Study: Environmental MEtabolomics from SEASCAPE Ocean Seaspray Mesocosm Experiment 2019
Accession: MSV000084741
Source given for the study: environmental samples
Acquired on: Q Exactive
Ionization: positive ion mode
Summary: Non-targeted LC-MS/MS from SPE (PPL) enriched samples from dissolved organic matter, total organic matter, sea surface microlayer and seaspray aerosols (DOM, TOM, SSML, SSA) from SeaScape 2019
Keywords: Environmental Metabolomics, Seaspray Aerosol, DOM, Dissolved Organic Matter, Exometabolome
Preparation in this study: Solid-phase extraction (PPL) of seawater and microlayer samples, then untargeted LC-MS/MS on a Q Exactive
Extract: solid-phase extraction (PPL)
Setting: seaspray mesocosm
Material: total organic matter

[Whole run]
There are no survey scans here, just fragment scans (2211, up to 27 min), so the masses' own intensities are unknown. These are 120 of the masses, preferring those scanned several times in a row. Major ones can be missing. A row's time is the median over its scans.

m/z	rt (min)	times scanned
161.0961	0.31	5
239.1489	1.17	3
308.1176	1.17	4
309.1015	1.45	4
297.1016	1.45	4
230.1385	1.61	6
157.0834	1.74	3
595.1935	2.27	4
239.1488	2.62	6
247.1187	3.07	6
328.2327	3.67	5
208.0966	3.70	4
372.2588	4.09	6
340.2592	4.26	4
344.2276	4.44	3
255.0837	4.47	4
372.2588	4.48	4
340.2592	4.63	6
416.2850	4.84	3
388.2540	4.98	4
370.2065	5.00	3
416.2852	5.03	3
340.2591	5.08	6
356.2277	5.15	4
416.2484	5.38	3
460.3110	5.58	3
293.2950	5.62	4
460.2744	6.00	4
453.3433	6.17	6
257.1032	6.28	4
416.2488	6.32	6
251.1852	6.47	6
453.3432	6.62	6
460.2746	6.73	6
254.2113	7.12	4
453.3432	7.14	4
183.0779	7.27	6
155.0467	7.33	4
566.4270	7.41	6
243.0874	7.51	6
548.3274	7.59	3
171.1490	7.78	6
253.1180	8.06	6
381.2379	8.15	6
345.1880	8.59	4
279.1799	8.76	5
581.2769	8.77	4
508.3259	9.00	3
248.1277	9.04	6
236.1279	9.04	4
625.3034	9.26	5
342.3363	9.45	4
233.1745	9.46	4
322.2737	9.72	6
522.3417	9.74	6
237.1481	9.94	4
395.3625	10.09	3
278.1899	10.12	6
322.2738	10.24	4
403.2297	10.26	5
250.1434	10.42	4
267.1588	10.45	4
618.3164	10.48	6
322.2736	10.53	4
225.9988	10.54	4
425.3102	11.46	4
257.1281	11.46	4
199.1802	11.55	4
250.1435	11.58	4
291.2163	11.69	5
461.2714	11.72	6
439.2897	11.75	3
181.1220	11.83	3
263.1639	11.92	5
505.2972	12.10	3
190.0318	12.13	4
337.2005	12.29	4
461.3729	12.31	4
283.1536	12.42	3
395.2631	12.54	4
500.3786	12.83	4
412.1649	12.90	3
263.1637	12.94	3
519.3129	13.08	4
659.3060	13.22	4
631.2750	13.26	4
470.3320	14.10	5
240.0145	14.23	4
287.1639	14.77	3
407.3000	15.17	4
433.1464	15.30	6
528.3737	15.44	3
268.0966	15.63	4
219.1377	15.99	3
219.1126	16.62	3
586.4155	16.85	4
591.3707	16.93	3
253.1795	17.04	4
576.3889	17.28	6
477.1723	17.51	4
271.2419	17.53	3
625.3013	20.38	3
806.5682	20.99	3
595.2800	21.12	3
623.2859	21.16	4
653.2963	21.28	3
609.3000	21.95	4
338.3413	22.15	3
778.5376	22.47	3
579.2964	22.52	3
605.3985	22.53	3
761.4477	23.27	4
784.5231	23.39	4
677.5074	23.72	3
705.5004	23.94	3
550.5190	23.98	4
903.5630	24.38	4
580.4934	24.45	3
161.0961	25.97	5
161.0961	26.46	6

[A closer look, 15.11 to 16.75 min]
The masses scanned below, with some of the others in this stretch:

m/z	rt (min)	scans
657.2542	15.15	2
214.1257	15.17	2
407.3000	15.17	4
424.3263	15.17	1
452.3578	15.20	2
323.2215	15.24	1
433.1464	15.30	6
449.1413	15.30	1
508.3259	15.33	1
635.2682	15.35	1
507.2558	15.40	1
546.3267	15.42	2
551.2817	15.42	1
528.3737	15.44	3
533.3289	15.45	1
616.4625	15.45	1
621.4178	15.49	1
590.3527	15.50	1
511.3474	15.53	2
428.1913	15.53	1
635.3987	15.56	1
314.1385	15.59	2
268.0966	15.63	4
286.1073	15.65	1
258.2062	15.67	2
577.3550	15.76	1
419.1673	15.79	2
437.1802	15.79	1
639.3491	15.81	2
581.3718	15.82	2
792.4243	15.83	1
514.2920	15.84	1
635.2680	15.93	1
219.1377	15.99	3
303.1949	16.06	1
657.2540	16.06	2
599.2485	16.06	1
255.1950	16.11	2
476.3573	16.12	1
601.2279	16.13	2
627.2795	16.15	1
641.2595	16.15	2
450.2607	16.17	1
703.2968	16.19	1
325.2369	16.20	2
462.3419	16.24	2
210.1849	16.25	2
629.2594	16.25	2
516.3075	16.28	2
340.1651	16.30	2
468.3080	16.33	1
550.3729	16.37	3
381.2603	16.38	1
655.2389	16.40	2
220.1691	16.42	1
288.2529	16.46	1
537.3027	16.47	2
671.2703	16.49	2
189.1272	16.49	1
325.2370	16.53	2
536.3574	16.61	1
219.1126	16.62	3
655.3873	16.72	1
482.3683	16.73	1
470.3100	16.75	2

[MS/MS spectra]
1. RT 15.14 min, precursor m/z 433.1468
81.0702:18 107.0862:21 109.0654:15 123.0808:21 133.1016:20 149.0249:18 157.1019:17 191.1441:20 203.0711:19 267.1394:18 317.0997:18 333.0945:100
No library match. Formula: undetermined. Fragments with one fitting formula: 123.0808 C8H11O+, 81.0702 C6H9+.

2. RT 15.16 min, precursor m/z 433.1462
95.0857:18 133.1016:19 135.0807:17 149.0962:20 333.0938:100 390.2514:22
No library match. Formula: undetermined. Fragments with one fitting formula: 149.0962 C10H13O+, 135.0807 C9H11O+, 95.0857 C7H11+.

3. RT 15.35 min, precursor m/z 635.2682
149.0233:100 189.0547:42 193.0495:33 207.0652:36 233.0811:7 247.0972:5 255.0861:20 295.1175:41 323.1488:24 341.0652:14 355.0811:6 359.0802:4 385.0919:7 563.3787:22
Ion C32H43O13+, likely [M+H]+ of C32H42O13; structure open. This ion alone may not settle the call. Estimated probability 0.84.
Peak assignments:
149.0233 C8H5O3+
189.0547 C11H9O3+
193.0495 C10H9O4+
207.0652 C11H11O4+
233.0811 C13H13O4+
247.0972 C14H15O4+
255.0861 C12H15O6+
295.1175 C15H19O6+
323.1488 C17H23O6+
341.0652 C18H13O7+
355.0811 C19H15O7+
385.0919 C20H17O8+

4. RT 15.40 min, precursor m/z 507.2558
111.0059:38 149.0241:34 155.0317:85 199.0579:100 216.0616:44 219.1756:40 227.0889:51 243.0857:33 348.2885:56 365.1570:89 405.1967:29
Ion formula probably C25H40NaO9+. Estimated probability 0.64.
Peak assignments:
111.0059 C3H4NaO3+
149.0241 C8H5O3+
155.0317 C5H8NaO4+
199.0579 C7H12NaO5+
227.0889 C9H16NaO5+
243.0857 C11H15O6+
365.1570 C17H26NaO7+ (C8H14O2 lost)

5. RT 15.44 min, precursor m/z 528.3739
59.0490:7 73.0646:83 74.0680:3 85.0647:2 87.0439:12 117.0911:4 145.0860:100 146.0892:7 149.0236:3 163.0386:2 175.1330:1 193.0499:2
Ion C25H54NO10+, likely [M+NH4]+ of C25H50O10; structure open. Estimated probability 0.84.
Peak assignments:
59.0490 C3H7O+
73.0646 C4H9O+
87.0439 C4H7O2+
145.0860 C7H13O3+

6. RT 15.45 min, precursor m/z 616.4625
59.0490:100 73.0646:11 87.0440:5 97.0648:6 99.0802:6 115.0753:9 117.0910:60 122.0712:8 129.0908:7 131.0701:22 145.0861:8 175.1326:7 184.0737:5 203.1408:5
Likely PPG (10), CC(O)COC(C)COC(C)COC(C)COC(C)COC(C)COC(C)COC(C)COC(C)COC(C)CO (C30H62O11, [M+NH4]+). Estimated probability 0.78. Likely class: Organooxygen compounds.
Peak assignments:
59.0490 C3H7O+
73.0646 C4H9O+
87.0440 C4H7O2+
97.0648 C6H9O+
99.0802 C6H11O+
115.0753 C6H11O2+
117.0910 C6H13O2+
129.0908 C7H13O2+
131.0701 C6H11O3+
145.0861 C7H13O3+
175.1326 C9H19O3+
Possible structures for C30H62O11 [M+NH4]+ (probability):
78% PPG (10), CC(O)COC(C)COC(C)COC(C)COC(C)COC(C)COC(C)COC(C)COC(C)COC(C)CO
6% CC(O)COC(C)COC(C)COC(C)COC(C)COCC(C)OCC(C)OCC(C)OCC(C)OCC(C)O
16% none of these

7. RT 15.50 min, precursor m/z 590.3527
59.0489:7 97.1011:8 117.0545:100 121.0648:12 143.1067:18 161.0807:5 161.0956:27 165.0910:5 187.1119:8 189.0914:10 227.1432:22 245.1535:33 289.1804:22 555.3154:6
Ion C29H52NO11+, likely [M+NH4]+ of C29H48O11; structure open. Estimated probability 0.86.
Peak assignments:
59.0489 C3H7O+
97.1011 C7H13+
117.0545 C5H9O3+
121.0648 C8H9O+
143.1067 C8H15O2+
161.0807 C7H13O4+
161.0956 C11H13O+
165.0910 C10H13O2+
187.1119 C13H15O+
189.0914 C12H13O2+
227.1432 C16H19O+
245.1535 C16H21O2+
289.1804 C18H25O3+
555.3154 C29H47O10+ (H2O + NH3 lost)

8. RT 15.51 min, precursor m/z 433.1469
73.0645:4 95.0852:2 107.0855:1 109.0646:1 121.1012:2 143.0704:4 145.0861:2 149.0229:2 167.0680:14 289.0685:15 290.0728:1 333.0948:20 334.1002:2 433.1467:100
Ion formula probably C20H26NaO9+. Estimated probability 0.66.
Peak assignments:
73.0645 C4H9O+
95.0852 C7H11+
107.0855 C8H11+
109.0646 C7H9O+
121.1012 C9H13+
143.0704 C7H11O3+
145.0861 C7H13O3+
149.0229 C8H5O3+
167.0680 C7H12NaO3+
289.0685 C13H14NaO6+ (C7H12O3 lost)
333.0948 C15H18NaO7+ (C5H8O2 lost)
433.1467 precursor

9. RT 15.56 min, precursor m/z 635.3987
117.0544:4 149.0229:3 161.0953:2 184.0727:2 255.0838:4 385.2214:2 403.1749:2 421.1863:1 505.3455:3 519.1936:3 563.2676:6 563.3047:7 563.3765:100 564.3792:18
Ion C30H60NaO12+, likely [M+Na]+ of C30H60O12; structure open. This scan alone may not settle the call. Estimated probability 0.82.
Peak assignments:
117.0544 C5H9O3+
563.3047 C25H48NaO12+ (C5H12 lost)
563.3765 C27H56NaO10+ (C3H4O2 lost)

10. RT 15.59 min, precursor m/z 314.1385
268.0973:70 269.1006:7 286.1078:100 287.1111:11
Likely Coumarin 314, CCOC(=O)c1cc2cc3c4c(c2oc1=O)CCCN4CCC3 (C18H19NO4, [M+H]+). Estimated probability 0.86. Likely class: Coumarins and derivatives.
Peak assignments:
268.0973 C16H14NO3+ (C2H6O lost)
286.1078 C16H16NO4+ (C2H4 lost)
Possible structures for C18H19NO4 [M+H]+ (probability):
86% Coumarin 314, CCOC(=O)c1cc2cc3c4c(c2oc1=O)CCCN4CCC3
14% none of these

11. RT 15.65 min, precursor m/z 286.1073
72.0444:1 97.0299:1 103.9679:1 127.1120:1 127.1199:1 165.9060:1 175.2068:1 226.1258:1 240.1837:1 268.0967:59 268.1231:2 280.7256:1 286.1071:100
Ion C16H16NO4+, likely [M+H]+ of C16H15NO4; structure open. Estimated probability 0.87.
Peak assignments:
268.0967 C16H14NO3+ (H2O lost)
286.1071 precursor
Possible structures for C16H15NO4 [M+H]+ (probability):
36% Coumarin 343, O=C(O)c1cc2cc3c4c(c2oc1=O)CCCN4CCC3
64% none of these

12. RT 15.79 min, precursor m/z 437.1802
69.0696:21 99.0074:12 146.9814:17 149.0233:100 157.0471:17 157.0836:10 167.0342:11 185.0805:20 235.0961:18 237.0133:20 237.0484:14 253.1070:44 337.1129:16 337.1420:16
Composition C22H29O9+; not identified further. This scan alone may not settle the call. Estimated probability 0.93.
Peak assignments:
69.0696 C5H9+
99.0074 C4H3O3+
149.0233 C8H5O3+
167.0342 C8H7O4+
185.0805 C9H13O4+
235.0961 C13H15O4+
253.1070 C13H17O5+ (C9H12O4 lost)
Possible structures for C22H28O9 [M+H]+ (probability):
11% CC(C)(CO)COC(=O)c1ccc(C(=O)OCC(C)(C)COC(=O)C=CC(=O)O)cc1 (in silico)
89% none of these

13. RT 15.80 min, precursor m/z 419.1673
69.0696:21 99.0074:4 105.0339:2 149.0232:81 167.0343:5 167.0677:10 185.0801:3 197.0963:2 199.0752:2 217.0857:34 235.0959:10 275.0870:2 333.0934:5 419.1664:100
Ion formula probably C20H28NaO8+. This scan alone may not settle the call. Estimated probability 0.87.
Peak assignments:
69.0696 C5H9+
99.0074 C4H3O3+
149.0232 C8H5O3+
167.0343 C8H7O4+
167.0677 C7H12NaO3+
217.0857 C13H13O3+
235.0959 C13H15O4+ (C7H13NaO4 lost)
333.0934 C15H18NaO7+ (C5H10O lost)
419.1664 precursor

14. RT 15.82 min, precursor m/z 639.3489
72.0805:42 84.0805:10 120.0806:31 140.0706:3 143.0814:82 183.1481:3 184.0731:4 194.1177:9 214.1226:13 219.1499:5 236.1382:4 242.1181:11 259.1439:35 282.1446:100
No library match. Formula: undetermined. Fragments with one fitting formula: 143.0814 C6H11N2O2+, 120.0806 C8H10N+, 84.0805 C5H10N+, 72.0805 C4H10N+. Commonly read as 120.0806 (phenylalanine immonium), though other structures fit.

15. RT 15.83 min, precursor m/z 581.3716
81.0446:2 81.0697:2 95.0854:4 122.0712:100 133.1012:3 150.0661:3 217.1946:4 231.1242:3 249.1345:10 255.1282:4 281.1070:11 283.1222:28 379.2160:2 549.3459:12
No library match. Formula: undetermined. Precursor loses CH4O to 549.3459. Fragments with one fitting formula: 122.0712 C6H8N3+.

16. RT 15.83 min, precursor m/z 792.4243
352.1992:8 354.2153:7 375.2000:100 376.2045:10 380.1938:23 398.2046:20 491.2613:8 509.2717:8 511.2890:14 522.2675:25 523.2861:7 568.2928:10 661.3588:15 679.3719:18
Ion C39H59N7NaO9+, likely [M+Na]+ of C39H59N7O9; structure open. Estimated probability 0.76.
Peak assignments:
352.1992 C19H27N3NaO2+
354.2153 C19H29N3NaO2+
380.1938 C20H27N3NaO3+
398.2046 C20H29N3NaO4+
661.3588 C37H49N4O7+

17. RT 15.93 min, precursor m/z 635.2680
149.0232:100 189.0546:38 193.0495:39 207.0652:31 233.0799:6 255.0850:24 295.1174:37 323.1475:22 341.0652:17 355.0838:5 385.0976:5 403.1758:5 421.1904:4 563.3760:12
Ion formula probably C32H43O13+. This ion alone may not settle the call. Estimated probability 0.71.
Peak assignments:
149.0232 C8H5O3+
189.0546 C11H9O3+
193.0495 C10H9O4+
207.0652 C11H11O4+
233.0799 C13H13O4+
295.1174 C15H19O6+
341.0652 C18H13O7+
385.0976 C13H21O13+
403.1758 C22H27O7+
421.1904 C15H33O13+

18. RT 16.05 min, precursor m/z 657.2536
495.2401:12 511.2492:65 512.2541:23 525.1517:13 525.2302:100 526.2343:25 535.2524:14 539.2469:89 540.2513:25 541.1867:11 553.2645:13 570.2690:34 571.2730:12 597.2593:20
Ion formula probably C32H42NaO13+. This scan alone may not settle the call.

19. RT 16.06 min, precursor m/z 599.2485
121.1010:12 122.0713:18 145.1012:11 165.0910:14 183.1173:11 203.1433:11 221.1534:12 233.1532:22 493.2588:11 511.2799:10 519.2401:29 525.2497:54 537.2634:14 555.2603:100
Ion C33H35N4O7+, likely [M+H]+ of C33H34N4O7; structure open. This scan alone may not settle the call. Estimated probability 0.72.
Peak assignments:
121.1010 C9H13+
122.0713 C6H8N3+
145.1012 C11H13+
165.0910 C10H13O2+
183.1173 C14H15+
203.1433 C14H19O+
221.1534 C14H21O2+
233.1532 C15H21O2+
493.2588 C31H33N4O2+ (C2H2O5 lost)
519.2401 C32H31N4O3+ (CH4O4 lost)
525.2497 C31H33N4O4+ (C2H2O3 lost)
555.2603 C32H35N4O5+ (CO2 lost)

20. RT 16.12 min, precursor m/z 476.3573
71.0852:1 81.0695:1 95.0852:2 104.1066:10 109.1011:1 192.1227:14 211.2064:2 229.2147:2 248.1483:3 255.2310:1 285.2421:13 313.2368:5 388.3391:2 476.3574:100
Ion formula probably C25H50NO7+. Estimated probability 0.61.
Peak assignments:
71.0852 C5H11+
81.0695 C6H9+
95.0852 C7H11+
104.1066 C5H14NO+
109.1011 C8H13+
192.1227 C8H18NO4+
211.2064 C14H27O+
248.1483 C11H22NO5+
255.2310 C16H31O2+
285.2421 C17H33O3+ (C8H17NO4 lost)
313.2368 C18H33O4+ (C7H17NO3 lost)
476.3574 precursor
Possible structures for C25H49NO7 [M+H]+ (probability):
15% CCCCCCCCCCCCCC(=O)OCC(O)COCC(OCC[N+](C)(C)C)C(=O)[O-] (in silico)
85% none of these

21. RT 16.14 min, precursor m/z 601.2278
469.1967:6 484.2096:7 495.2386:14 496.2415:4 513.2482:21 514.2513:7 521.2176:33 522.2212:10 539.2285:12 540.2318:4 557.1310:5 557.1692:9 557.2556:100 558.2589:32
Ion formula probably C32H33N4O8+. This scan alone may not settle the call. Much of the strong signal is not assigned to this ion.

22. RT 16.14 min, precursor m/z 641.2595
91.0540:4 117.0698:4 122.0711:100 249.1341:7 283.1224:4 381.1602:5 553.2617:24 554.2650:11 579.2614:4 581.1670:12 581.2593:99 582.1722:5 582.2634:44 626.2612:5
Ion formula probably C35H37N4O8+. This scan alone may not settle the call.

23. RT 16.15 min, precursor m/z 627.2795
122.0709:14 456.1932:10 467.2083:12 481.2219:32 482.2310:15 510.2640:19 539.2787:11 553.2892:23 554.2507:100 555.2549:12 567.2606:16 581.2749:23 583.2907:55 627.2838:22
Ion C35H39N4O7+, likely [M+H]+ of C35H38N4O7; structure open. Estimated probability 0.75.
Peak assignments:
122.0709 C6H8N3+
456.1932 C29H28O5+•
510.2640 C33H36NO4+ (C2H3N3O3 lost)
539.2787 C33H37N3O4+•
554.2507 C32H34N4O5+•
567.2606 C33H35N4O5+ (C2H4O2 lost)
581.2749 C34H37N4O5+ (CH2O2 lost)
583.2907 C34H39N4O5+ (CO2 lost)
627.2838 precursor

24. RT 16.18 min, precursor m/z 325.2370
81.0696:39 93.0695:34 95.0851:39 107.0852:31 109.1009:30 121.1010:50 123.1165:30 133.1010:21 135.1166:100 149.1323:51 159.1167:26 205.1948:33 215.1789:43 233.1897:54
Probably MG 16:3, C19H32O4, as [M+H]+. Estimated probability 0.88.
Peak assignments:
81.0696 C6H9+
93.0695 C7H9+
95.0851 C7H11+
107.0852 C8H11+
109.1009 C8H13+
121.1010 C9H13+
123.1165 C9H15+
133.1010 C10H13+ (C9H20O4 lost)
135.1166 C10H15+ (C9H18O4 lost)
149.1323 C11H17+ (C8H16O4 lost)
159.1167 C12H15+
205.1948 C15H25+ (C4H8O4 lost)
215.1789 C16H23+
233.1897 C16H25O+ (C3H8O3 lost)

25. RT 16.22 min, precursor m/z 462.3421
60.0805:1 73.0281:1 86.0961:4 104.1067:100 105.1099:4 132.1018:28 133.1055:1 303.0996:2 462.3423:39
Tentatively LDGCC 14:0, CCCCCCCCCCCCCC(=O)OCC(O)COC(OCC[N+](C)(C)C)C(=O)[O-] or a related isomer (C24H47NO7, [M+H]+). Estimated probability 0.63.
Peak assignments:
86.0961 C5H12N+
104.1067 C5H14NO+
132.1018 C6H14NO2+
462.3423 precursor

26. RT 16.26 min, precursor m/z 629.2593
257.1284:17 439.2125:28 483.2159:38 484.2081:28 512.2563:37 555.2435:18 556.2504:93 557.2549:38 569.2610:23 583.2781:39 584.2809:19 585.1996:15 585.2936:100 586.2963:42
Composition C34H37N4O8+; not identified further. This scan alone may not settle the call.

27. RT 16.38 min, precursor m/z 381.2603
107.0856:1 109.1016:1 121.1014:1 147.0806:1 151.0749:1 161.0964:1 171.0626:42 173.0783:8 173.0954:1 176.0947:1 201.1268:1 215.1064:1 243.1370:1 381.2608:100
Ion formula probably C20H38NaO5+. Estimated probability 0.65.
Peak assignments:
171.0626 C6H12NaO4+
173.0783 C6H14NaO4+
381.2608 precursor

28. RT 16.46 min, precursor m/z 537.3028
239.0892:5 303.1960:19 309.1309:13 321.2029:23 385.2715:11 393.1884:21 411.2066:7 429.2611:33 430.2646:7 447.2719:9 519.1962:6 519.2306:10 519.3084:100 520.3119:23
Composition C27H46NaO9+; not identified further. This scan alone may not settle the call.

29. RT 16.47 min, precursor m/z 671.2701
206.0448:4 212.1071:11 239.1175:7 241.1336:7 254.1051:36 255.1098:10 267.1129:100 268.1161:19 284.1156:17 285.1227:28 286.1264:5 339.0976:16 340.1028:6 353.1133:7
Ion formula probably C36H39N4O9+. Estimated probability 0.58.
Peak assignments:
206.0448 C10H8NO4+
212.1071 C14H14NO+
239.1175 C15H15N2O+
241.1336 C15H17N2O+
254.1051 C15H14N2O2+•
267.1129 C16H15N2O2+
284.1156 C16H16N2O3+•
285.1227 C16H17N2O3+
339.0976 C18H15N2O5+
353.1133 C19H17N2O5+

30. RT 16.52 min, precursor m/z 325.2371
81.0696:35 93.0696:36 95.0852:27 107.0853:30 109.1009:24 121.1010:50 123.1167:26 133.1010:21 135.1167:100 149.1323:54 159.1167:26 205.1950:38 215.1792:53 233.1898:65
Probably MG 16:3, C19H32O4, as [M+H]+. Estimated probability 0.88.
Peak assignments:
81.0696 C6H9+
93.0696 C7H9+
95.0852 C7H11+
107.0853 C8H11+
109.1009 C8H13+
121.1010 C9H13+
123.1167 C9H15+
133.1010 C10H13+ (C9H20O4 lost)
135.1167 C10H15+ (C9H18O4 lost)
149.1323 C11H17+ (C8H16O4 lost)
159.1167 C12H15+
205.1950 C15H25+ (C4H8O4 lost)
215.1792 C16H23+
233.1898 C16H25O+ (C3H8O3 lost)

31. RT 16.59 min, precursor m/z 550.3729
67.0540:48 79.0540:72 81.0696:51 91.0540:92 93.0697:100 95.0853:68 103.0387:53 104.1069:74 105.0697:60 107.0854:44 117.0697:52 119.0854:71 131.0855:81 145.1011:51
Ion formula probably C31H52NO7+. This scan alone may not settle the call. Estimated probability 0.75.
Peak assignments:
67.0540 C5H7+
79.0540 C6H7+
81.0696 C6H9+
91.0540 C7H7+
93.0697 C7H9+
95.0853 C7H11+
103.0387 C4H7O3+
104.1069 C5H14NO+
105.0697 C8H9+
107.0854 C8H11+
117.0697 C9H9+
119.0854 C9H11+
131.0855 C10H11+
145.1011 C11H13+

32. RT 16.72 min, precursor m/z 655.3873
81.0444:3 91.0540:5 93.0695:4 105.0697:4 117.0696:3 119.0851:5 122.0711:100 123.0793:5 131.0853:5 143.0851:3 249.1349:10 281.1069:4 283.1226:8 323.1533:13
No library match. Formula: undetermined. Fragments with one fitting formula: 122.0711 C6H8N3+, 119.0851 C9H11+, 91.0540 C7H7+.

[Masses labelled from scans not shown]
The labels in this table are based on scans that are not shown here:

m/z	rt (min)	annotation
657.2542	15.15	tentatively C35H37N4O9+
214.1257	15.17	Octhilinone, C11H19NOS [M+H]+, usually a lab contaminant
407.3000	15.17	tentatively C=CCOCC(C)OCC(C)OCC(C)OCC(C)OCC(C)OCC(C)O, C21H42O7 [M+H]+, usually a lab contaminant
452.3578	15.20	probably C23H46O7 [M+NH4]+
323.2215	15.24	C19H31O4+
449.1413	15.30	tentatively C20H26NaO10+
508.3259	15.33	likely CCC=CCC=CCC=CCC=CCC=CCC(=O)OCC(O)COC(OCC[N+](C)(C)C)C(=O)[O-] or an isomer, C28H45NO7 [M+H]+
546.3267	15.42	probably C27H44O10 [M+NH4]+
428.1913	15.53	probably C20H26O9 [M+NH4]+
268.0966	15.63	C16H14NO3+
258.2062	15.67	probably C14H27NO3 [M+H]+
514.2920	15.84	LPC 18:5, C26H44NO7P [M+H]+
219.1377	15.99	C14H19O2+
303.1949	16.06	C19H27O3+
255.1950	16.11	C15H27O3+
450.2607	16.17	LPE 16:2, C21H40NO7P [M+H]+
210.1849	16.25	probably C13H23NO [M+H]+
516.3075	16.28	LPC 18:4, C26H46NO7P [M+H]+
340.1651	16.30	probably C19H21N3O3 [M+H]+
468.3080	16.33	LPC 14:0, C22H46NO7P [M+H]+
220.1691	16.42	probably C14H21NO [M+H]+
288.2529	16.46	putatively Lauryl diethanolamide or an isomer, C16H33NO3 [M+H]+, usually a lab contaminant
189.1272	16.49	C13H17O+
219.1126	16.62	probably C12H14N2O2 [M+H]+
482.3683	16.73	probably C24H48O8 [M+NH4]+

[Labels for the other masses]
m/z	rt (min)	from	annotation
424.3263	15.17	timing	probably [M+NH4]+ of the molecule that gives 407.3000 (tentatively C=CCOCC(C)OCC(C)OCC(C)OCC(C)OCC(C)OCC(C)O), usually a lab contaminant
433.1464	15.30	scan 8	tentatively C20H26NaO9+
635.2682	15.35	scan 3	probably C32H42O13 [M+H]+
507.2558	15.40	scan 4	tentatively C25H40NaO9+
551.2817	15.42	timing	probably [M+Na]+ of the molecule that gives 546.3267 (C27H44O10)
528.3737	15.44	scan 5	probably C25H50O10 [M+NH4]+
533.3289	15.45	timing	probably [M+Na]+ of the molecule that gives 528.3737 (C25H50O10)
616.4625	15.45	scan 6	likely PPG (10), C30H62O11 [M+NH4]+, usually a lab contaminant
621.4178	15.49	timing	probably [M+Na]+ of the molecule that gives 616.4625 (likely PPG (10)), usually a lab contaminant
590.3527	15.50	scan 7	probably C29H48O11 [M+NH4]+
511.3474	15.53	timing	probably [M+H]+ of the molecule that gives 528.3737 (C25H50O10)
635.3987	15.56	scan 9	probably C30H60O12 [M+Na]+
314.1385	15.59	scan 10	likely Coumarin 314, C18H19NO4 [M+H]+, usually a lab contaminant
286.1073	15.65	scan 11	probably C16H15NO4 [M+H]+
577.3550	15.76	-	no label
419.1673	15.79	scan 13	tentatively C20H28NaO8+
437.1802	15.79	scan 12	probably C22H29O9+
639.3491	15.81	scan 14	no label
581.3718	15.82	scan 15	no label
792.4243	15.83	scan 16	probably C39H59N7O9 [M+Na]+
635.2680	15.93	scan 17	tentatively C32H43O13+
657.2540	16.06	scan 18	tentatively C32H42NaO13+
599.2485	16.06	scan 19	probably C33H34N4O7 [M+H]+
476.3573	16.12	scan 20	tentatively C25H50NO7+
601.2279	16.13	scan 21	tentatively C32H33N4O8+ (the spectrum may be mixed)
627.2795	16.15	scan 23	probably C35H38N4O7 [M+H]+
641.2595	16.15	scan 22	tentatively C35H37N4O8+
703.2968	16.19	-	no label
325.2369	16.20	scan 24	likely MG 16:3, C19H32O4 [M+H]+
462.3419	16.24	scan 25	tentatively LDGCC 14:0 or an isomer, C24H47NO7 [M+H]+
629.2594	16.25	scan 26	probably C34H37N4O8+
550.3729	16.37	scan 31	tentatively C31H52NO7+
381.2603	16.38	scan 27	tentatively C20H38NaO5+
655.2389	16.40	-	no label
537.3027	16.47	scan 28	probably C27H46NaO9+
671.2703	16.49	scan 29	tentatively C36H39N4O9+
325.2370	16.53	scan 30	likely MG 16:3, C19H32O4 [M+H]+
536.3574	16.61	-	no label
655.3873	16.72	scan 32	no label
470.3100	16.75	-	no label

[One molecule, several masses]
- At 15.17 min, 2 masses probably come from one molecule, tentatively C=CCOCC(C)OCC(C)OCC(C)OCC(C)OCC(C)OCC(C)O (C21H42O7), usually a lab contaminant: 407.3000 [M+H]+ and 424.3263 [M+NH4]+.
- At 15.42 min, 2 masses probably come from one molecule, C27H44O10: 546.3267 [M+NH4]+ and 551.2817 [M+Na]+.
- At 15.44 min, 3 masses probably come from one molecule, C25H50O10: 528.3737 [M+NH4]+, 511.3474 [M+H]+ and 533.3289 [M+Na]+.
- At 15.45 min, 2 masses probably come from one molecule, likely PPG (10) (C30H62O11), usually a lab contaminant: 616.4625 [M+NH4]+ and 621.4178 [M+Na]+.